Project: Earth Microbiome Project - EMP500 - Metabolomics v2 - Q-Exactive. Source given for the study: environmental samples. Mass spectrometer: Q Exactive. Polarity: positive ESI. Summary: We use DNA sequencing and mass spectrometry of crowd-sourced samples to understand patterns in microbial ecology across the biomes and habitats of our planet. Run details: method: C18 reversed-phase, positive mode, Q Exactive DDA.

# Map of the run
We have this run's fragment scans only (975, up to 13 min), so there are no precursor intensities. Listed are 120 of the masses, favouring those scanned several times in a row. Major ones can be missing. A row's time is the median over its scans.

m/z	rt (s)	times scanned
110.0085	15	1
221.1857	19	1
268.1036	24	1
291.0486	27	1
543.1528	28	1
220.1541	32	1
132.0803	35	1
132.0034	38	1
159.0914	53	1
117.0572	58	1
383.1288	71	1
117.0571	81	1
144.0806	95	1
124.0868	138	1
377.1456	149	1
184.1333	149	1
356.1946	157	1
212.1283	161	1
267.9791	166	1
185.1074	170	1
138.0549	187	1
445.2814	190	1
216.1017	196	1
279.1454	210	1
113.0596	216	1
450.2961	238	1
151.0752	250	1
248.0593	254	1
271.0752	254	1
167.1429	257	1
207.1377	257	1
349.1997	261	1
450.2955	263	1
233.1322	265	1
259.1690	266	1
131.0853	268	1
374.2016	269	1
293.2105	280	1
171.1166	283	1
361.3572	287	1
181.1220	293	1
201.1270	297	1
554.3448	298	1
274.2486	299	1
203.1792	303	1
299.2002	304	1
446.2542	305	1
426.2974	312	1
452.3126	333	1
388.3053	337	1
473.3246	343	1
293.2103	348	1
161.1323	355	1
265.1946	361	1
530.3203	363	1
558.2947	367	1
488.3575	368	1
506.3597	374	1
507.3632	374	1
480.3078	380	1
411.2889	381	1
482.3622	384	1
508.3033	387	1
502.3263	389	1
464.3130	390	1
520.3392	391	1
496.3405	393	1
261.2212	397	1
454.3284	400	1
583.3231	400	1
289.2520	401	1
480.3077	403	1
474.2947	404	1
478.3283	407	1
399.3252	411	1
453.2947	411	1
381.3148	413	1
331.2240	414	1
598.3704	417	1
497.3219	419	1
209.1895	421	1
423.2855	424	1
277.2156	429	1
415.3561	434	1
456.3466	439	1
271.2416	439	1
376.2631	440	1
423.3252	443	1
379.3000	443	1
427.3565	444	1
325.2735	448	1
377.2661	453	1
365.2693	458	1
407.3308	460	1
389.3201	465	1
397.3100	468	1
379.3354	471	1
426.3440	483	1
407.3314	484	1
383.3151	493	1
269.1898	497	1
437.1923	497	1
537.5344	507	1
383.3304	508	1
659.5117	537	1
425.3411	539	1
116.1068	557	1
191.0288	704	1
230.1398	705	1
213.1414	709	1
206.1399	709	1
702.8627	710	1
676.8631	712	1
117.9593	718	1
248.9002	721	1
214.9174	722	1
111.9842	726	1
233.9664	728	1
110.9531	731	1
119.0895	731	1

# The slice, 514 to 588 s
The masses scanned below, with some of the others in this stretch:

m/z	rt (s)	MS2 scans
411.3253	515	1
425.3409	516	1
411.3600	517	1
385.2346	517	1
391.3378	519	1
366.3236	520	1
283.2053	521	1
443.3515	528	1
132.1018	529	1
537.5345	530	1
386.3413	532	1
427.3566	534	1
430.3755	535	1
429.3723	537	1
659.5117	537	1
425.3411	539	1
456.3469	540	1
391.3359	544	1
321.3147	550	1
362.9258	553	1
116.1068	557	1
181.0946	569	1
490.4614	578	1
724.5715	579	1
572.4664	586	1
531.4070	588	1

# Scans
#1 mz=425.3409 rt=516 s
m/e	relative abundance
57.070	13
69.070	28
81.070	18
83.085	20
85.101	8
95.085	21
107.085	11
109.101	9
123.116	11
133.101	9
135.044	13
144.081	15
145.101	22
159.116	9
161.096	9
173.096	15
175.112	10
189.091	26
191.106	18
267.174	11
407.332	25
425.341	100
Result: Ion formula C29H45O2+; adduct and structure open. (p = 0.99). Likely class: Steroids and steroid derivatives.
Peak assignments: m/z 57.070 C4H9+; m/z 69.070 C5H9+; m/z 81.070 C6H9+; m/z 83.085 C6H11+; m/z 85.101 C6H13+; m/z 95.085 C7H11+; m/z 107.085 C8H11+; m/z 109.101 C8H13+; m/z 123.116 C9H15+; m/z 133.101 C10H13+; m/z 135.044 C8H7O2+; m/z 145.101 C11H13+; m/z 159.116 C12H15+; m/z 161.096 C11H13O+; m/z 173.096 C12H13O+; m/z 175.112 C12H15O+; m/z 189.091 C12H13O2+; m/z 191.106 C12H15O2+; m/z 267.174 C19H23O+ loss of C10H22O; m/z 407.332 C29H43O+ loss of H2O; m/z 425.341 precursor

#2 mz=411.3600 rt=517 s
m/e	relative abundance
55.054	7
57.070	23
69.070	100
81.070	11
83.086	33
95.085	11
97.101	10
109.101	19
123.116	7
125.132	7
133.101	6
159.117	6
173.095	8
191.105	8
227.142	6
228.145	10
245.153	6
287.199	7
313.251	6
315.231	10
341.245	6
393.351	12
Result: Ion formula probably C29H47O+. A better scan would help confirm this. (p = 0.69).
Peak assignments: m/z 55.054 C4H7+; m/z 57.070 C4H9+; m/z 69.070 C5H9+; m/z 81.070 C6H9+; m/z 83.086 C6H11+; m/z 95.085 C7H11+; m/z 97.101 C7H13+; m/z 109.101 C8H13+; m/z 123.116 C9H15+; m/z 125.132 C9H17+; m/z 133.101 C10H13+; m/z 159.117 C12H15+; m/z 227.142 C16H19O+ loss of C13H28; m/z 393.351 C29H45+ loss of H2O

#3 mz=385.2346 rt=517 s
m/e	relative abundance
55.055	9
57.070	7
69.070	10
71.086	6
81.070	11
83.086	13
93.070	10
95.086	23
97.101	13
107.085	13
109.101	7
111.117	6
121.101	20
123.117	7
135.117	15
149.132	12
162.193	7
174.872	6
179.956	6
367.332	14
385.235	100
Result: Ion formula probably C22H34NaO4+. A better scan would help confirm this. (p = 0.72).
Peak assignments: m/z 55.055 C4H7+; m/z 57.070 C4H9+; m/z 69.070 C5H9+; m/z 71.086 C5H11+; m/z 81.070 C6H9+; m/z 83.086 C6H11+; m/z 93.070 C7H9+; m/z 95.086 C7H11+; m/z 97.101 C7H13+; m/z 107.085 C8H11+; m/z 109.101 C8H13+; m/z 111.117 C8H15+; m/z 121.101 C9H13+; m/z 123.117 C9H15+; m/z 135.117 C10H15+; m/z 149.132 C11H17+; m/z 385.235 precursor

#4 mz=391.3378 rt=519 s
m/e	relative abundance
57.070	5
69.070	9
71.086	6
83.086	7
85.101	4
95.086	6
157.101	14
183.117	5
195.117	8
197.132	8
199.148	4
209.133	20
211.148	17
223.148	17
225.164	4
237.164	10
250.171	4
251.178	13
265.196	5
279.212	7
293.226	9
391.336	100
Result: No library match. Formula: undetermined. Low-mass fragments fit 157.101 C12H13+, 95.086 C7H11+, 85.101 C6H13+, 83.086 C6H11+, 71.086 C5H11+, 69.070 C5H9+.

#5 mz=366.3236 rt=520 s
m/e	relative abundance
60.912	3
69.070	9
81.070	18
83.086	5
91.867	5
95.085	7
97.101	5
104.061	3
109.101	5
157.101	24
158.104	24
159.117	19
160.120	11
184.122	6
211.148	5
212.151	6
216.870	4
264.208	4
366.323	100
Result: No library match. Formula: undetermined. Low-mass fragments fit 159.117 C12H15+, 157.101 C12H13+, 109.101 C8H13+, 97.101 C7H13+, 95.085 C7H11+, 83.086 C6H11+, 81.070 C6H9+, 69.070 C5H9+.

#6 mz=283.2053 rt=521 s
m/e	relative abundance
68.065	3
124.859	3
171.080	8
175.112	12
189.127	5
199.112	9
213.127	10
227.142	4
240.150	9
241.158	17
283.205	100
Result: Ion formula C20H27O+; adduct and structure open. (p = 1.00).
Peak assignments: m/z 171.080 C12H11O+ loss of C8H16; m/z 175.112 C12H15O+ loss of C8H12; m/z 189.127 C13H17O+ loss of C7H10; m/z 199.112 C14H15O+ loss of C6H12; m/z 213.127 C15H17O+ loss of C5H10; m/z 240.150 C17H20O+•; m/z 241.158 C17H21O+ loss of C3H6; m/z 283.205 precursor

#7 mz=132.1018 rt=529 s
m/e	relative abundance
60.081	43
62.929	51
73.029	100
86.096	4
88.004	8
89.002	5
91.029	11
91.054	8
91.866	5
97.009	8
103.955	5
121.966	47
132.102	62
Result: Ion C6H14NO2+, likely [M]+ of C6H14NO2; structure open. (p = 0.80).
Peak assignments: m/z 60.081 C3H10N+ loss of C3H4O2; m/z 73.029 C3H5O2+ loss of C3H9N; m/z 86.096 C5H12N+ loss of CH2O2; m/z 132.102 precursor
Structure candidates, most likely first: 2-formyloxyethyl(trimethyl)azanium, C[N+](C)(C)CCOC=O as [M]+: 26%; Beta-alanine betaine, C[N+](C)(C)CCC(=O)[O-] as [M+H]+: 11%; something else: 63%

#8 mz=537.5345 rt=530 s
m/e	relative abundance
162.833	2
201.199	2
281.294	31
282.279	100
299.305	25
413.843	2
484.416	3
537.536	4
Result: [M+H]+ of C34H68N2O2; probably N-[2-(hexadecanoylamino)ethyl]hexadecanamide, CCCCCCCCCCCCCCCC(=O)NCCNC(=O)CCCCCCCCCCCCCCC or a near isomer. (p = 0.73). Likely class: Fatty Acyls.
Peak assignments: m/z 281.294 C18H37N2+; m/z 282.279 C18H36NO+; m/z 299.305 C18H39N2O+; m/z 537.536 precursor

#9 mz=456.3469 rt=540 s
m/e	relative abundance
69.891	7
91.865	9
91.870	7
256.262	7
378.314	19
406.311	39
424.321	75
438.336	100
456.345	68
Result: Ion formula C29H46NO3+; adduct and structure open. (p = 0.99).
Peak assignments: m/z 378.314 C27H40N+ loss of C2H6O3; m/z 406.311 C28H40NO+; m/z 424.321 C28H42NO2+ loss of CH4O; m/z 438.336 C29H44NO2+ loss of H2O; m/z 456.345 precursor

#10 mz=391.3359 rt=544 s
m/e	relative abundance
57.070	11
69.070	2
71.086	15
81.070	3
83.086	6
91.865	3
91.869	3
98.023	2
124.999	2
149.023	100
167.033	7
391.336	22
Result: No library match. Formula: undetermined. Low-mass fragments fit 83.086 C6H11+, 71.086 C5H11+, 57.070 C4H9+.

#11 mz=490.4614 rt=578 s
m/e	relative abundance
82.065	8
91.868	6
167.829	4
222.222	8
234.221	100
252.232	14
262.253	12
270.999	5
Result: Ion formula C32H60NO2+; adduct and structure open. (p = 1.00).
Peak assignments: m/z 82.065 C5H8N+; m/z 222.222 C15H28N+; m/z 234.221 C16H28N+; m/z 252.232 C16H30NO+; m/z 262.253 C18H32N+

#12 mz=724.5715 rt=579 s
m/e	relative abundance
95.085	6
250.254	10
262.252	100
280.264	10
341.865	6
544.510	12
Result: Tentatively the lipid HexCer 36:3;O2 (C42H77NO8, [M+H]+). (p = 0.62).
Peak assignments: m/z 95.085 C7H11+; m/z 262.252 C18H32N+; m/z 280.264 C18H34NO+; m/z 544.510 C36H66NO2+ loss of C6H12O6

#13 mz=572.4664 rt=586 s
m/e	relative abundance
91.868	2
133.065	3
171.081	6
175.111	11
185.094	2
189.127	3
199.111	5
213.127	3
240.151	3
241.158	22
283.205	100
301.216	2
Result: Ion formula probably C36H62NO4+. (p = 0.74).
Peak assignments: m/z 171.081 C12H11O+; m/z 175.111 C12H15O+; m/z 199.111 C14H15O+; m/z 241.158 C17H21O+; m/z 283.205 C20H27O+

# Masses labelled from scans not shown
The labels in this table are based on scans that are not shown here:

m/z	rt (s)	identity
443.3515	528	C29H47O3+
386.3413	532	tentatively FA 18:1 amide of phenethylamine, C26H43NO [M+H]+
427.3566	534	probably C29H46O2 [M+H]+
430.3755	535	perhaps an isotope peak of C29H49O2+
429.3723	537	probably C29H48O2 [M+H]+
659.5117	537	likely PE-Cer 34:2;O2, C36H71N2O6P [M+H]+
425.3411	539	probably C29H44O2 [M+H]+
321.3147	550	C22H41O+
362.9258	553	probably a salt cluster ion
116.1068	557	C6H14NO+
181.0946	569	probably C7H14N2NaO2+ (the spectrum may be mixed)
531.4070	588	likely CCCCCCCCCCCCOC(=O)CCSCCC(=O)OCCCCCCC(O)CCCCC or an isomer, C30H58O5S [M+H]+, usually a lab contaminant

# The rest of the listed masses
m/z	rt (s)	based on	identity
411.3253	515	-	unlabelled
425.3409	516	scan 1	C29H45O2+
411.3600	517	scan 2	tentatively C29H47O+
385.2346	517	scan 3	tentatively C22H34NaO4+
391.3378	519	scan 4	unlabelled
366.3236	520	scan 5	unlabelled
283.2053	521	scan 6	C20H27O+
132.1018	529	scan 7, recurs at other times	probably C6H14NO2 [M]+ (perhaps background, or a peak's tail)
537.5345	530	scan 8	likely N-[2-(hexadecanoylamino)ethyl]hexadecanamide or an isomer, C34H68N2O2 [M+H]+, usually a lab contaminant
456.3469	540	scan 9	C29H46NO3+
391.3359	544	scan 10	unlabelled
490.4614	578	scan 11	C32H60NO2+
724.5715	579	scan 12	tentatively HexCer 36:3;O2, C42H77NO8 [M+H]+
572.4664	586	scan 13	tentatively C36H62NO4+